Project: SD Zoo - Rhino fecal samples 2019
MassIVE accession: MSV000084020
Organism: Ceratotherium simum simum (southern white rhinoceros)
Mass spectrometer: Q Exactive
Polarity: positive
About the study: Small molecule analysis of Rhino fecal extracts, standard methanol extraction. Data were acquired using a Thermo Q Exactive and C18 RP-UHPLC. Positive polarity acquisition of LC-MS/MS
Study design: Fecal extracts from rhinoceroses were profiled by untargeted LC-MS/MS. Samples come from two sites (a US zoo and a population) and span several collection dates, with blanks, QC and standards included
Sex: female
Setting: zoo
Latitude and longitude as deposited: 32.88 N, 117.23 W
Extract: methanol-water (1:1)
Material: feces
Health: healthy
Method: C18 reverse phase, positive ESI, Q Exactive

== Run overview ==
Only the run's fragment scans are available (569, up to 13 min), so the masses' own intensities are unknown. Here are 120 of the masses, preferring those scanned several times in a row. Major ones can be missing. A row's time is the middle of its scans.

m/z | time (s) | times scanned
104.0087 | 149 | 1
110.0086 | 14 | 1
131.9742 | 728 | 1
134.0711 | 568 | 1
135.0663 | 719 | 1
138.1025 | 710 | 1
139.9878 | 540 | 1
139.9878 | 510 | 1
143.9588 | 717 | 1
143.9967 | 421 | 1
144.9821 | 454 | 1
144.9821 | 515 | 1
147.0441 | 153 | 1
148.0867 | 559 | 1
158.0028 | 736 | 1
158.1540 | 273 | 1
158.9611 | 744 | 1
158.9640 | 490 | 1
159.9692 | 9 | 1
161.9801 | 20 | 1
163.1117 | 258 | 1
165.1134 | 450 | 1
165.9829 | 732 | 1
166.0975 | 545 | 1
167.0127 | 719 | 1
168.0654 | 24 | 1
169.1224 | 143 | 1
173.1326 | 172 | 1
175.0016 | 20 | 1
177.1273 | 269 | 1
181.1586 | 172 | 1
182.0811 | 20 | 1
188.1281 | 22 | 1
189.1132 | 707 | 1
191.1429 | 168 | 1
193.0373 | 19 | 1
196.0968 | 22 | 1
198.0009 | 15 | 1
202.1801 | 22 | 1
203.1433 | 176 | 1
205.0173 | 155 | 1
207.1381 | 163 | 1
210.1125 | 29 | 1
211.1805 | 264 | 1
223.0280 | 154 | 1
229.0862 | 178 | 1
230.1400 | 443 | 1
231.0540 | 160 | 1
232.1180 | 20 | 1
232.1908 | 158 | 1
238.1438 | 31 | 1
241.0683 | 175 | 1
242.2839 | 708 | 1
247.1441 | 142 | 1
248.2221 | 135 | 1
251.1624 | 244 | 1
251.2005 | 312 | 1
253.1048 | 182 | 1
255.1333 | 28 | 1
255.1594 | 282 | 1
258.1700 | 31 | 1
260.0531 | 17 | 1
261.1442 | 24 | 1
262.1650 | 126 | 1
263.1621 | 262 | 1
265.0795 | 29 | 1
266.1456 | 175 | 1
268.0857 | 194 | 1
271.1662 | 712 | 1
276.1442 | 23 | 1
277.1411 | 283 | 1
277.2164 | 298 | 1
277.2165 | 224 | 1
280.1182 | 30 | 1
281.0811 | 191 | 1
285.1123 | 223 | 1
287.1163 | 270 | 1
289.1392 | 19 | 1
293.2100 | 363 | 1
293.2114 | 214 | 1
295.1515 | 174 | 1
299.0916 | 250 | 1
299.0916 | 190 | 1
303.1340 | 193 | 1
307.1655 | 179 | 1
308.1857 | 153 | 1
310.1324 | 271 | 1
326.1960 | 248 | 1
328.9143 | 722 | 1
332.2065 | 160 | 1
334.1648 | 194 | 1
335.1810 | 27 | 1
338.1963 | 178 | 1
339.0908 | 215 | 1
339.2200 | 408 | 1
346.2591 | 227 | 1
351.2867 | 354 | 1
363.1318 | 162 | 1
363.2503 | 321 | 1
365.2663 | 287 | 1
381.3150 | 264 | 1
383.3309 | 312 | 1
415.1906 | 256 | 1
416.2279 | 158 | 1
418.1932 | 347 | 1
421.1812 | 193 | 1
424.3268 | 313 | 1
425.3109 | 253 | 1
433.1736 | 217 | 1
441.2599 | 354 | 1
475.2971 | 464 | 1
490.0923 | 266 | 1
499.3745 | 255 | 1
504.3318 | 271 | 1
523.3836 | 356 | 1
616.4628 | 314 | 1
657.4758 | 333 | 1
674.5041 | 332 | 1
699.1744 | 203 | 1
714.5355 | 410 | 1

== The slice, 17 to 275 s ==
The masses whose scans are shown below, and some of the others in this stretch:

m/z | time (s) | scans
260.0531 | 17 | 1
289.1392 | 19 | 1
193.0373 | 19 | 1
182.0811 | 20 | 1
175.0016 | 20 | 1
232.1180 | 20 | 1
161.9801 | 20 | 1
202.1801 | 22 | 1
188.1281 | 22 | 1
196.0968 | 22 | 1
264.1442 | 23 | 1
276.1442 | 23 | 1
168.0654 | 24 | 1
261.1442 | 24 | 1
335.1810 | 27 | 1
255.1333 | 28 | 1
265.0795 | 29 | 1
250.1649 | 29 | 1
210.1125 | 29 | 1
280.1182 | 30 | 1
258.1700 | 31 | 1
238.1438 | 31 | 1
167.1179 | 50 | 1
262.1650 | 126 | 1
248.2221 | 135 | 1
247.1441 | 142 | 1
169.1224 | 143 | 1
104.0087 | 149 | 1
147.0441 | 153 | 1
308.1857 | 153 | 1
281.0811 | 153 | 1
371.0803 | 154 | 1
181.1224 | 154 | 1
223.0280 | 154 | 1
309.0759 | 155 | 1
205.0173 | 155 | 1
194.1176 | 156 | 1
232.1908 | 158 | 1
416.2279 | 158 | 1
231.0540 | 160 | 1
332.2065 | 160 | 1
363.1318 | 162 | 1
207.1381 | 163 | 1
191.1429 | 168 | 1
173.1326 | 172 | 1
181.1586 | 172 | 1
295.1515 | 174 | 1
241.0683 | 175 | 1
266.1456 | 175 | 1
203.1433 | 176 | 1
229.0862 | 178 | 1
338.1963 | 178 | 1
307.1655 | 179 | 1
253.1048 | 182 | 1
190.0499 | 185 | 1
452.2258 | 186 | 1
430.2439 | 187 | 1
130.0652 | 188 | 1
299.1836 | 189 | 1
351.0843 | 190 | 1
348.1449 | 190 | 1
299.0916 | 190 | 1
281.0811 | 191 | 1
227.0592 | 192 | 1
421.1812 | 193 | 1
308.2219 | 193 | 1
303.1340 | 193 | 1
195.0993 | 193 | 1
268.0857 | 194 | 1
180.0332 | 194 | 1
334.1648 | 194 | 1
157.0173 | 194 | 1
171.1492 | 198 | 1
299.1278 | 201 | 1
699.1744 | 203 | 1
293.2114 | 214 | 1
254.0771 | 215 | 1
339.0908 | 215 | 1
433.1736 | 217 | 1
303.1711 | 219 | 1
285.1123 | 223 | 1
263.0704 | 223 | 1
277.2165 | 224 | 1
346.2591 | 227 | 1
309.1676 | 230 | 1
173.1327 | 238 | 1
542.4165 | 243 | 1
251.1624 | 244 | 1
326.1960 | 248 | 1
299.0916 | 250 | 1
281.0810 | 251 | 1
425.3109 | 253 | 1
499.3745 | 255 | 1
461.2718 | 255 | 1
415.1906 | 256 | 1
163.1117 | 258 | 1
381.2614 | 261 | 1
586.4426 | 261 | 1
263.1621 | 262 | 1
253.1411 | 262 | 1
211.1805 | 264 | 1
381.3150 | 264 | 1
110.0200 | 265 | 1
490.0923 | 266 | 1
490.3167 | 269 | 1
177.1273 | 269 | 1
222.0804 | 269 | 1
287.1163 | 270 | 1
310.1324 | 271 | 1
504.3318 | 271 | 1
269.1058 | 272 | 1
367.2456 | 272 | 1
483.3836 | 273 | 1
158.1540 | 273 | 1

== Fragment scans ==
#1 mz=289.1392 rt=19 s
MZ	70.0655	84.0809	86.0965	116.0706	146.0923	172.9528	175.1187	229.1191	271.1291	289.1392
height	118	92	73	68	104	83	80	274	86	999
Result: Tentative composition C12H21N2O6+. Estimated probability 0.65.
Fragment ions: m/z 70.0655 C4H8N+ | m/z 84.0809 C5H10N+ | m/z 86.0965 C5H12N+ | m/z 116.0706 C5H10NO2+ | m/z 229.1191 C10H17N2O4+ | m/z 271.1291 C12H19N2O5+ | m/z 289.1392 C12H21N2O6+ precursor

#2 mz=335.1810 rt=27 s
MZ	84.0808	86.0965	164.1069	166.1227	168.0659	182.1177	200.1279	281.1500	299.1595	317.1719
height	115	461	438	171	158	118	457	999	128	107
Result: C14H27N2O7+; most likely C14H26N2O7 as [M+H]+. No structure assigned. A better scan would help confirm this. Estimated probability 0.87.
Fragment ions: m/z 84.0808 C5H10N+ | m/z 86.0965 C5H12N+ | m/z 164.1069 C10H14NO+ | m/z 166.1227 C10H16NO+ | m/z 168.0659 C8H10NO3+ | m/z 182.1177 C10H16NO2+ | m/z 200.1279 C10H18NO3+ | m/z 281.1500 C14H21N2O4+ | m/z 299.1595 C14H23N2O5+ | m/z 317.1719 C14H25N2O6+

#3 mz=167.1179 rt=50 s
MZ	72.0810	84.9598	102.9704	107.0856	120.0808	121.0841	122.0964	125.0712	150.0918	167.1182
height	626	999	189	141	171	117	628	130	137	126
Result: Tentative composition C9H15N2O+. Estimated probability 0.82.
Possible structures for C9H14N2O [M+H]+ (probability): NCCCCn1cccc1C=O (in silico) (15%) | something else (85%)
Fragment ions: m/z 72.0810 C4H10N+ | m/z 107.0856 C8H11+ | m/z 120.0808 C8H10N+ | m/z 122.0964 C8H12N+ | m/z 125.0712 C6H9N2O+ | m/z 150.0918 C9H12NO+ | m/z 167.1182 C9H15N2O+ precursor

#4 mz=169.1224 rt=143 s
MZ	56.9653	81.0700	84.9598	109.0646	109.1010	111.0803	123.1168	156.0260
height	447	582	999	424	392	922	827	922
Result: C10H17O2+; most likely C10H16O2 as [M+H]+. No structure assigned. Estimated probability 0.91.
Possible structures for C10H16O2 [M+H]+ (probability): Lilac aldehyde C, C=CC1(C)CCC(C(C)C=O)O1 (18%) | 5,5-dipropylfuran-2-one, CCCC1(CCC)C=CC(=O)O1 (4%) | something else (78%)
Fragment ions: m/z 81.0700 C6H9+ | m/z 109.0646 C7H9O+ | m/z 109.1010 C8H13+ | m/z 111.0803 C7H11O+ | m/z 123.1168 C9H15+

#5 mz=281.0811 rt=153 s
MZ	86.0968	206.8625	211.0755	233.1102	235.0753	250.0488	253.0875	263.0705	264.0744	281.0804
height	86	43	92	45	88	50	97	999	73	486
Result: C17H13O4+; most likely C17H12O4 as [M+H]+. No structure assigned. A better scan would help confirm this. Estimated probability 0.76.
Fragment ions: m/z 211.0755 C14H11O2+ | m/z 235.0753 C16H11O2+ | m/z 263.0705 C17H11O3+ | m/z 281.0804 C17H13O4+ precursor

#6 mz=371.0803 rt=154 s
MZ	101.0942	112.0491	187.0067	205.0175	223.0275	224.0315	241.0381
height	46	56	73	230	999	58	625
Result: Likely metal adduct ion. Estimated probability 0.79.

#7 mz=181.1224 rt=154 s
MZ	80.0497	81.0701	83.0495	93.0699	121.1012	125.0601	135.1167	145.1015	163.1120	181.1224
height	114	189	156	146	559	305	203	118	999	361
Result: C11H17O2+; most likely C11H16O2 as [M+H]+. No structure assigned. Estimated probability 0.87.
Possible structures for C11H16O2 [M+H]+ (probability): Dihydroactinidiolide, CC1(C)CCCC2(C)OC(=O)C=C12 (30%) | 4-(4-methylpent-3-enyl)-2,3-dihydropyran-6-one, CC(C)=CCCC1=CC(=O)OCC1 (5%) | something else (65%)
Fragment ions: m/z 81.0701 C6H9+ | m/z 83.0495 C5H7O+ | m/z 93.0699 C7H9+ | m/z 121.1012 C9H13+ | m/z 125.0601 C7H9O2+ | m/z 135.1167 C10H15+ | m/z 145.1015 C11H13+ | m/z 163.1120 C11H15O+ | m/z 181.1224 C11H17O2+ precursor

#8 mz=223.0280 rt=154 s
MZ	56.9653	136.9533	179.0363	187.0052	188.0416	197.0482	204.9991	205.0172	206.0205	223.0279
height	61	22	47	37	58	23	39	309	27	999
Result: Precursor loses H2O to 205.0172. Tentative formulas, best first: C7H11O6S+ 0.11. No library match.

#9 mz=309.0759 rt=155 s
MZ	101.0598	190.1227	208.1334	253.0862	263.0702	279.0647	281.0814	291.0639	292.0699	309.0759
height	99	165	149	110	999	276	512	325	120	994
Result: C18H13O5+; most likely C18H12O5 as [M+H]+. No structure assigned. Estimated probability 0.75.
Possible structures for C18H12O5 [M+H]+ (probability): 4,9,11-trihydroxy-2-methyl-11H-benzo[b]fluorene-5,10-dione, Cc1cc(O)c2c(c1)C(O)C1=C2C(=O)c2cccc(O)c2C1=O (6%) | Lagumycin B, Cc1cc(O)c2c(c1)COC1=C2C(=O)c2cccc(O)c2C1=O (5%) | something else (89%)
Fragment ions: m/z 253.0862 C16H13O3+ | m/z 263.0702 C17H11O3+ | m/z 279.0647 C17H11O4+ | m/z 281.0814 C17H13O4+ | m/z 309.0759 C18H13O5+ precursor

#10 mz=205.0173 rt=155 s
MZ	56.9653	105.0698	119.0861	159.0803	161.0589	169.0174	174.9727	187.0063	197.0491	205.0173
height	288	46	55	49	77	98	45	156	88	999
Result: Probably not a sample metabolite as such: calcium adduct ion, CaC9H9O3+. Estimated probability 0.87.

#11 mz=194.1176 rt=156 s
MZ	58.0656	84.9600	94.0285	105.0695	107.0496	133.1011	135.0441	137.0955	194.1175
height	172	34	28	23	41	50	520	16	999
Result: [M]+ of C11H16NO2; best candidate, uncertain: (4-carboxyphenyl)methyl-trimethylazanium, C[N+](C)(C)Cc1ccc(C(=O)O)cc1. Estimated probability 0.57.
Possible structures for C11H16NO2 [M]+ (probability): (4-carboxyphenyl)methyl-trimethylazanium, C[N+](C)(C)Cc1ccc(C(=O)O)cc1 (57%) | (3-carboxyphenyl)methyl-trimethylazanium, C[N+](C)(C)Cc1cccc(C(=O)O)c1 (6%) | something else (37%)
Fragment ions: m/z 58.0656 C3H8N+ | m/z 94.0285 C5H4NO+ | m/z 105.0695 C8H9+ | m/z 107.0496 C7H7O+ | m/z 133.1011 C10H13+ | m/z 135.0441 C8H7O2+ | m/z 194.1175 C11H16NO2+ precursor

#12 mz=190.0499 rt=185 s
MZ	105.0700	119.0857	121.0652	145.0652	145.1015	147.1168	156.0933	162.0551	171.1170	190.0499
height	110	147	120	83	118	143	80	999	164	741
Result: C10H8NO3+; most likely C10H7NO3 as [M+H]+. No structure assigned. Estimated probability 0.88.
Possible structures (probability): Kynurenic acid, O=C(O)c1cc(=O)c2ccccc2[nH]1 as [M+H]+ (33%) | (8-hydroxyquinolin-2-yl) formate, O=COc1ccc2cccc(O)c2n1 as [M+H]+ (11%) | 2-oxo-3-phenyl-1,3-oxazol-3-ium-3-carbaldehyde, O=C[N+]1(c2ccccc2)C=COC1=O as [M]+ (5%) | something else (51%)
Fragment ions: m/z 162.0551 C9H8NO2+ | m/z 190.0499 C10H8NO3+ precursor

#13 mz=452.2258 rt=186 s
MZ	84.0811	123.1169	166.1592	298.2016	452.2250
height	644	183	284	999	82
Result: [M+Na]+ of C21H35NO8; best candidate, uncertain: COC(=O)CCC(=O)OCCN1C(C)(C)CC(OC(=O)CCC(=O)OC)CC1(C)C. Estimated probability 0.52.
Possible structures for C21H35NO8 [M+Na]+ (probability): COC(=O)CCC(=O)OCCN1C(C)(C)CC(OC(=O)CCC(=O)OC)CC1(C)C (52%) | something else (48%)
Fragment ions: m/z 84.0811 C5H10N+ | m/z 123.1169 C9H15+ | m/z 166.1592 C11H20N+ | m/z 298.2016 C16H28NO4+ | m/z 452.2250 C21H35NNaO8+ precursor

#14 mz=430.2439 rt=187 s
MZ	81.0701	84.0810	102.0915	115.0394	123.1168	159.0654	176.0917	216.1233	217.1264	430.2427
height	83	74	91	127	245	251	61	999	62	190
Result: Elutes with scan 13, and the two masses fit one molecule, C21H35NO8, as [M+Na]+ there and [M+H]+ here. Likely COC(=O)CCC(=O)OCCN1C(C)(C)CC(OC(=O)CCC(=O)OC)CC1(C)C (C21H35NO8, [M+H]+). Estimated probability 0.78. Class: Carboxylic acids and derivatives.
Possible structures for C21H35NO8 [M+H]+ (probability): COC(=O)CCC(=O)OCCN1C(C)(C)CC(OC(=O)CCC(=O)OC)CC1(C)C (78%) | something else (22%)
Fragment ions: m/z 81.0701 C6H9+ | m/z 84.0810 C5H10N+ tetrahydropyridinium (piperidine type) | m/z 102.0915 C5H12NO+ | m/z 115.0394 C5H7O3+ from *C(=O)CCC(=O)OC | m/z 123.1168 C9H15+ | m/z 159.0654 C7H11O4+ from *CCOC(=O)CCC(=O)OC | m/z 176.0917 C7H14NO4+ | m/z 216.1233 C10H18NO4+ | m/z 430.2427 C21H36NO8+ precursor

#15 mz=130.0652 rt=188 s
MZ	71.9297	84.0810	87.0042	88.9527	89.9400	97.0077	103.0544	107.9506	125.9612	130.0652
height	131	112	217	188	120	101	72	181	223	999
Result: Tentative composition C9H8N+. Much of the strong signal is not assigned to this ion.

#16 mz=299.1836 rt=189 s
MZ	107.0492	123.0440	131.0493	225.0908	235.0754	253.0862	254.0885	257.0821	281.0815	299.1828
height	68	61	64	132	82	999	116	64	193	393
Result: Fragments with one fitting formula: 123.0440 C7H7O2+, 107.0492 C7H7O+. No confident formula. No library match.

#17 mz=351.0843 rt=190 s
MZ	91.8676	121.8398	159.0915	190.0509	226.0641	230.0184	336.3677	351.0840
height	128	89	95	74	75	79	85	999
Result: Tentative composition C18H16NaO6+. A better scan would help confirm this.

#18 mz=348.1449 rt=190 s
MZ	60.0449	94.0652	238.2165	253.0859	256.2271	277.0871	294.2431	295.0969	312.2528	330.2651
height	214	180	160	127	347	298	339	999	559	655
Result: Tentative composition C18H22NO6+.

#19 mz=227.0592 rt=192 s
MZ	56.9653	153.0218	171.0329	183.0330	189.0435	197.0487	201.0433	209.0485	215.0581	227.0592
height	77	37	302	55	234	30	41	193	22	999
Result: Likely metal adduct ion. Estimated probability 0.97.

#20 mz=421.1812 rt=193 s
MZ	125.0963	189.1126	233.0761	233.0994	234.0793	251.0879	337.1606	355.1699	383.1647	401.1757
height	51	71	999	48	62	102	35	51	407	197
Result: Precursor loses HF to 401.1757. Fragments with one fitting formula: 125.0963 C8H13O+. No confident formula. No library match.

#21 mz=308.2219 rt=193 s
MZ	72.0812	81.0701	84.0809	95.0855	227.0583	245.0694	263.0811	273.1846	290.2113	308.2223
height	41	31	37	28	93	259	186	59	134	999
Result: Tentative composition C18H30NO3+.

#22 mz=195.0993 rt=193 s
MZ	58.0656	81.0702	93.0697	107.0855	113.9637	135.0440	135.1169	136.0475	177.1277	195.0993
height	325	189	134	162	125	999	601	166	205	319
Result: Tentative composition C9H16NaO3+. The call may need more than this one scan.

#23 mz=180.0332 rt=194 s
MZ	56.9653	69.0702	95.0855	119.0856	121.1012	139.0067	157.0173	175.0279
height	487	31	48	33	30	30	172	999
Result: Probably not a sample metabolite as such: calcium adduct ion, CaC7H10NO2+. Estimated probability 0.60.

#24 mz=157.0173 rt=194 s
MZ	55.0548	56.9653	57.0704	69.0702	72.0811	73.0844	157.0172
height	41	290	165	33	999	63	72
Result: Likely inorganic or metal-containing ion. A better scan would help confirm this. Estimated probability 0.78.

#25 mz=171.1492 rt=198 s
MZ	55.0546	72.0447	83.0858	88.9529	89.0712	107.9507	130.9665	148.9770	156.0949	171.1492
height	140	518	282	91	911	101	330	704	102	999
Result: [M+H]+ of C9H18N2O; best candidate, uncertain: 3-Cyclohexyl-1,1-dimethylurea, CN(C)C(=O)NC1CCCCC1. Estimated probability 0.58.
Possible structures for C9H18N2O [M+H]+ (probability): 3-Cyclohexyl-1,1-dimethylurea, CN(C)C(=O)NC1CCCCC1 (58%) | something else (42%)
Fragment ions: m/z 55.0546 C4H7+ | m/z 72.0447 C3H6NO+ | m/z 83.0858 C6H11+ | m/z 89.0712 C3H9N2O+ | m/z 171.1492 C9H19N2O+ precursor

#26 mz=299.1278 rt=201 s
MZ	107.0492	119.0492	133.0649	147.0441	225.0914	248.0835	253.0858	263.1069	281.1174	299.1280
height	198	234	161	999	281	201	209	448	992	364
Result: Likely Enterolactone, O=C1OCC(Cc2cccc(O)c2)C1Cc1cccc(O)c1 (C18H18O4, [M+H]+). Estimated probability 0.74.
Possible structures for C18H18O4 [M+H]+ (probability): Enterolactone, O=C1OCC(Cc2cccc(O)c2)C1Cc1cccc(O)c1 (74%) | something else (26%)
Fragment ions: m/z 107.0492 C7H7O+ from *Cc1cccc(O)c1 | m/z 119.0492 C8H7O+ | m/z 133.0649 C9H9O+ | m/z 147.0441 C9H7O2+ | m/z 225.0914 C15H13O2+ | m/z 248.0835 C17H12O2+• | m/z 253.0858 C16H13O3+ | m/z 263.1069 C18H15O2+ | m/z 281.1174 C18H17O3+ | m/z 299.1280 C18H19O4+ precursor

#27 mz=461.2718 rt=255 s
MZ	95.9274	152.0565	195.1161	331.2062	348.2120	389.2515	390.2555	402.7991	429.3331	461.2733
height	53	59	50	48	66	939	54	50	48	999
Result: C21H42NaO9+; most likely C21H42O9 as [M+Na]+. No structure assigned. Estimated probability 0.75.
Possible structures for C21H42O9 [M+Na]+ (probability): CC(O)COC(C)COC(C)COC(C)COC(C)COC(C)COCCC(=O)O (24%) | CC(O)COC(C)COC(C)COC(C)COC(C)COC(C)COC(C)C(=O)O (in silico) (11%) | something else (65%)
Fragment ions: m/z 195.1161 C15H15+ | m/z 389.2515 C18H38NaO7+ | m/z 461.2733 C21H42NaO9+ precursor

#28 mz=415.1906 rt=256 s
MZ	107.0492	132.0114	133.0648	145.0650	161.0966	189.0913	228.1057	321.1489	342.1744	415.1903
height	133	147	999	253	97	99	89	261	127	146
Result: Tentative composition C27H27O4+. Another ion of the same compound would help confirm this. Estimated probability 0.79.
Fragment ions: m/z 107.0492 C7H7O+ | m/z 133.0648 C9H9O+ | m/z 145.0650 C10H9O+ | m/z 161.0966 C11H13O+ | m/z 189.0913 C12H13O2+ | m/z 321.1489 C21H21O3+ | m/z 415.1903 C27H27O4+ precursor

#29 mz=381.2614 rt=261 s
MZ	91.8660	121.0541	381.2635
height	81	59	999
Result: Tentative composition C20H38NaO5+. A better scan would help confirm this.

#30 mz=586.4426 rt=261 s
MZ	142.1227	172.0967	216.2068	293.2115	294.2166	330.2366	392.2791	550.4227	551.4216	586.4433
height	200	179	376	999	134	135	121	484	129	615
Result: Tentative composition C31H60N3O7+. Estimated probability 0.51.
Fragment ions: m/z 142.1227 C8H16NO+ | m/z 172.0967 C8H14NO3+ | m/z 216.2068 C11H26N3O+ | m/z 293.2115 C18H29O3+ | m/z 550.4227 C31H56N3O5+ | m/z 586.4433 C31H60N3O7+ precursor

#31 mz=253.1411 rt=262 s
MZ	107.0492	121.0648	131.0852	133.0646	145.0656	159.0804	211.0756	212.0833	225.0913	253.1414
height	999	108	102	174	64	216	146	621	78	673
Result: Tentative composition C12H22NaO4+. A better scan would help confirm this. Estimated probability 0.81.
Possible structures for C12H22O4 [M+Na]+ (probability): Diisopropyl adipate, CC(C)OC(=O)CCCCC(=O)OC(C)C (20%) | something else (80%)
Fragment ions: m/z 107.0492 C7H7O+ | m/z 121.0648 C8H9O+ | m/z 131.0852 C10H11+ | m/z 133.0646 C9H9O+ | m/z 253.1414 C12H22NaO4+ precursor

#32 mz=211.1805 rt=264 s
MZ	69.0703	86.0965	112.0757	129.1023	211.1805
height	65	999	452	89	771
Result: Likely N-cyclohexylpiperidine-1-carboxamide, O=C(NC1CCCCC1)N1CCCCC1 (C12H22N2O, [M+H]+). Estimated probability 0.72.
Possible structures for C12H22N2O [M+H]+ (probability): N-cyclohexylpiperidine-1-carboxamide, O=C(NC1CCCCC1)N1CCCCC1 (72%) | something else (28%)
Fragment ions: m/z 69.0703 C5H9+ | m/z 86.0965 C5H12N+ from *N1CCCCC1 | m/z 112.0757 C6H10NO+ from *C(=O)N1CCCCC1 | m/z 129.1023 C6H13N2O+ from *NC(=O)N1CCCCC1 | m/z 211.1805 C12H23N2O+ precursor

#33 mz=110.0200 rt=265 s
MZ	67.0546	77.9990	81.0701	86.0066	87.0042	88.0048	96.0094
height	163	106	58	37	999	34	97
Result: No confident formula. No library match.

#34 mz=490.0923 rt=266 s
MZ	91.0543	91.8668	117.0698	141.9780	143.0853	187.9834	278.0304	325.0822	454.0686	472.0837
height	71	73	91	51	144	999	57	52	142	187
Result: Fragments with one fitting formula: 143.0853 C11H11+, 117.0698 C9H9+, 91.0543 C7H7+. No confident formula. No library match.

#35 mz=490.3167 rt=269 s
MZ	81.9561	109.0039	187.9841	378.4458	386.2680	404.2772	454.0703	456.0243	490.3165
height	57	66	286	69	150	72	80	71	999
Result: Tentative composition C28H44NO6+. A better scan would help confirm this.

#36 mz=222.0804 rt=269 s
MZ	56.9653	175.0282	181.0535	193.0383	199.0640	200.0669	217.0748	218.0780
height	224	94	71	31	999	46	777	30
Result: Probably not a sample metabolite as such: calcium adduct ion, CaC10H16NO2+. Estimated probability 0.53.

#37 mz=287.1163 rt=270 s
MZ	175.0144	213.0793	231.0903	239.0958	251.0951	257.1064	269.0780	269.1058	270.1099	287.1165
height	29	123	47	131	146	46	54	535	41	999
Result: Likely metal adduct ion. Estimated probability 0.66.

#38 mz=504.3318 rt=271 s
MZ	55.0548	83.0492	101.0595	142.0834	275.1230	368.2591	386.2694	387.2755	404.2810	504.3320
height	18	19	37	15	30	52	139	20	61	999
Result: C29H46NO6+; most likely C29H45NO6 as [M+H]+. No structure assigned. Estimated probability 0.75.
Fragment ions: m/z 55.0548 C4H7+ | m/z 83.0492 C5H7O+ | m/z 101.0595 C5H9O2+ | m/z 368.2591 C24H34NO2+ | m/z 386.2694 C24H36NO3+ | m/z 404.2810 C24H38NO4+ | m/z 504.3320 C29H46NO6+ precursor

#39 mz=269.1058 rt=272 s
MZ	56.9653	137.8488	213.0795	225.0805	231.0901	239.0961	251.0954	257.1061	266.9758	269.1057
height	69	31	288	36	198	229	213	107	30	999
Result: Likely metal adduct ion. Estimated probability 0.94.

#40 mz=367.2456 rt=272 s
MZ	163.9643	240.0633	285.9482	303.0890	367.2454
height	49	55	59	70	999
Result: Ion formula C19H36NaO5+; adduct and structure open. A better scan would help confirm this.

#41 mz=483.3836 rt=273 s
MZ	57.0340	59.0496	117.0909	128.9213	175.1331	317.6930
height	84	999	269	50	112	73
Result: Tentative formulas, best first: C32H51O3+ 0.88. Top candidate: [M+H]+ of C32H50O3. If C32H51O3+: assigned product ions: 175.1331 C9H19O3+, 117.0909 C6H13O2+, 59.0496 C3H7O+, 57.0340 C3H5O+. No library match.

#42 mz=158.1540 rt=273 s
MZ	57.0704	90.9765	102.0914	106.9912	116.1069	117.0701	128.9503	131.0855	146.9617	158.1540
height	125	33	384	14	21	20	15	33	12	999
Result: C9H20NO+; most likely C9H19NO as [M+H]+. No structure assigned. A better scan would help confirm this. Estimated probability 0.92.
Possible structures for C9H19NO [M+H]+ (probability): 3-methyl-N-(2-methylpropyl)butanamide, CC(C)CNC(=O)CC(C)C (4%) | N,N-dibutylformamide, CCCCN(C=O)CCCC (4%) | N-(2-methylpropyl)pentanamide, CCCCC(=O)NCC(C)C (4%) | something else (88%)
Fragment ions: m/z 57.0704 C4H9+ | m/z 102.0914 C5H12NO+ | m/z 116.1069 C6H14NO+ | m/z 158.1540 C9H20NO+ precursor

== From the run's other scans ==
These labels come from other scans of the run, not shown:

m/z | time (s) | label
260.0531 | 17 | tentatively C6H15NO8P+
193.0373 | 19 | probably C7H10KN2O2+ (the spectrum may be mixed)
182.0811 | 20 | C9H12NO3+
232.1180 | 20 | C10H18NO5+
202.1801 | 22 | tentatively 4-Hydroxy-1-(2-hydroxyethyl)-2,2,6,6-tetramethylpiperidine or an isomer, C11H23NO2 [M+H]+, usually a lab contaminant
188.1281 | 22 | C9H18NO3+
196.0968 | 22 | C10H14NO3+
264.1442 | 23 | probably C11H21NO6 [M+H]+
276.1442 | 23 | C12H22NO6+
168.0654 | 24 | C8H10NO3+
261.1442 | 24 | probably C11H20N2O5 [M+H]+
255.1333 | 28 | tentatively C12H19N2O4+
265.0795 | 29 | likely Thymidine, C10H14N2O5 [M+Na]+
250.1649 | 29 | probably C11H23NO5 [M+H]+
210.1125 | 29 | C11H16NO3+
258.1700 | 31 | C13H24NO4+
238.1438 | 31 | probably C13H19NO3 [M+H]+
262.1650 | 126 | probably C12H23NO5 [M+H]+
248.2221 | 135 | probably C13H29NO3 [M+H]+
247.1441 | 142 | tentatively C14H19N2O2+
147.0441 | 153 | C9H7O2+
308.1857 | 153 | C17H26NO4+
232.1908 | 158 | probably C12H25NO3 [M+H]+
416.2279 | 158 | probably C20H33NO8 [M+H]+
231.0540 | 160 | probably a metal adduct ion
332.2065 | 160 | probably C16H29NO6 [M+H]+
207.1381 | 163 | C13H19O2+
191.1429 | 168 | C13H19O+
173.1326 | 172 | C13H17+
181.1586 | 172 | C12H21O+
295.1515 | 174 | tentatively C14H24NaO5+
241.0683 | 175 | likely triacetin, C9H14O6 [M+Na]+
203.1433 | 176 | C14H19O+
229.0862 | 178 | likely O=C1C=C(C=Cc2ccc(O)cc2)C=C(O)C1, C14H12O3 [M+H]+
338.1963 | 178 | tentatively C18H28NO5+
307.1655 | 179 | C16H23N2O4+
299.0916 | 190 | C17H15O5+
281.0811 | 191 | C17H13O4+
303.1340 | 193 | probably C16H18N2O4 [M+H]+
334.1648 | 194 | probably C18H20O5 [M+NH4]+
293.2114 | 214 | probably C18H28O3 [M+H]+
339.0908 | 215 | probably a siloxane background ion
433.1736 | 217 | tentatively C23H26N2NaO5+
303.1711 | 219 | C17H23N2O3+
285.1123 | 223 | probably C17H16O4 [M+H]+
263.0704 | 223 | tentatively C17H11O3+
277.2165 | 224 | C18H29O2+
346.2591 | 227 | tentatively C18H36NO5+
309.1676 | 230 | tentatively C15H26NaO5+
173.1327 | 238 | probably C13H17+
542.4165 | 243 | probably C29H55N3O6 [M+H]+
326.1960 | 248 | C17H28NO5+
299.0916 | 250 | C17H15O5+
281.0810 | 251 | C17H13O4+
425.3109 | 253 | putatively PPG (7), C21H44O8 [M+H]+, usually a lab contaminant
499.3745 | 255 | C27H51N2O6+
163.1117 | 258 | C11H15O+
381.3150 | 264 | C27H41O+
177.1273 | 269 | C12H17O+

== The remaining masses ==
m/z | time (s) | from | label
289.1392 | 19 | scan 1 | tentatively C12H21N2O6+
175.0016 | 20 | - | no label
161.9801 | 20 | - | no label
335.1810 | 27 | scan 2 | probably C14H26N2O7 [M+H]+
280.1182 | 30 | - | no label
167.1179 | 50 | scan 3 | tentatively C9H15N2O+
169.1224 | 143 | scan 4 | probably C10H16O2 [M+H]+
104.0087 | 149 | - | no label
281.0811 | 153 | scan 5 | probably C17H12O4 [M+H]+
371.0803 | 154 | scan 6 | probably a metal adduct ion
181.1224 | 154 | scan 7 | probably C11H16O2 [M+H]+
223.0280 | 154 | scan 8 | no label
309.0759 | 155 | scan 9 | probably C18H12O5 [M+H]+
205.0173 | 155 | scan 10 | probably a calcium adduct ion
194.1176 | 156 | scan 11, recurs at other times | tentatively (4-carboxyphenyl)methyl-trimethylazanium, C11H16NO2 [M]+, usually a lab contaminant (perhaps background, or a peak's tail)
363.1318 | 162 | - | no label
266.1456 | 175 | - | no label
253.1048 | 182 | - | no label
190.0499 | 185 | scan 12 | probably C10H7NO3 [M+H]+
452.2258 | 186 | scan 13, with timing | probably [M+Na]+ of the molecule that gives 430.2439 (C21H35NO8), usually a lab contaminant
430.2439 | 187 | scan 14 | likely COC(=O)CCC(=O)OCCN1C(C)(C)CC(OC(=O)CCC(=O)OC)CC1(C)C, C21H35NO8 [M+H]+, usually a lab contaminant
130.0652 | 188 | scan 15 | tentatively C9H8N+ (the spectrum may be mixed)
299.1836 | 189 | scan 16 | no label
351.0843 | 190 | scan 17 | tentatively C18H16NaO6+
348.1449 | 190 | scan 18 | tentatively C18H22NO6+
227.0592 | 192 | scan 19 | probably a metal adduct ion
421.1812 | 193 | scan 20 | no label
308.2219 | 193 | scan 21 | tentatively C18H30NO3+
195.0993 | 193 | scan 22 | tentatively C9H16NaO3+
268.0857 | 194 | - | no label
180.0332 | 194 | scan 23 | probably a calcium adduct ion
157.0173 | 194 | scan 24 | probably an inorganic or metal-containing ion
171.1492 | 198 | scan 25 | tentatively 3-Cyclohexyl-1,1-dimethylurea, C9H18N2O [M+H]+
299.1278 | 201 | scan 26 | likely Enterolactone, C18H18O4 [M+H]+
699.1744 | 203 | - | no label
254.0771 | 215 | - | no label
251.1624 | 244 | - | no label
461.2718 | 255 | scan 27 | probably C21H42O9 [M+Na]+
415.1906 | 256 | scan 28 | tentatively C27H27O4+
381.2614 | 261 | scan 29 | tentatively C20H38NaO5+
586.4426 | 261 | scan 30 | tentatively C31H60N3O7+
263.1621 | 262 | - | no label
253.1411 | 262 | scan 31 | tentatively C12H22NaO4+
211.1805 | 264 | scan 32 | likely N-cyclohexylpiperidine-1-carboxamide, C12H22N2O [M+H]+, usually a lab contaminant
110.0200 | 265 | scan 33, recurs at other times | no label (perhaps background, or a peak's tail)
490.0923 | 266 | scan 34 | no label
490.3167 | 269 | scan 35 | tentatively C28H44NO6+
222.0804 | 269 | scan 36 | probably a calcium adduct ion
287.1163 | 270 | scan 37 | probably a metal adduct ion
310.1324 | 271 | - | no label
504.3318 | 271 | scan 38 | probably C29H45NO6 [M+H]+
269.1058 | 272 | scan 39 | probably a metal adduct ion
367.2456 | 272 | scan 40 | probably C19H36NaO5+
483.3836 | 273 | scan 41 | no label
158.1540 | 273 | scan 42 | probably C9H19NO [M+H]+

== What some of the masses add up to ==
- At 187 s, 2 masses probably come from one molecule, likely COC(=O)CCC(=O)OCCN1C(C)(C)CC(OC(=O)CCC(=O)OC)CC1(C)C (C21H35NO8), usually a lab contaminant: 430.2439 [M+H]+ and 452.2258 [M+Na]+.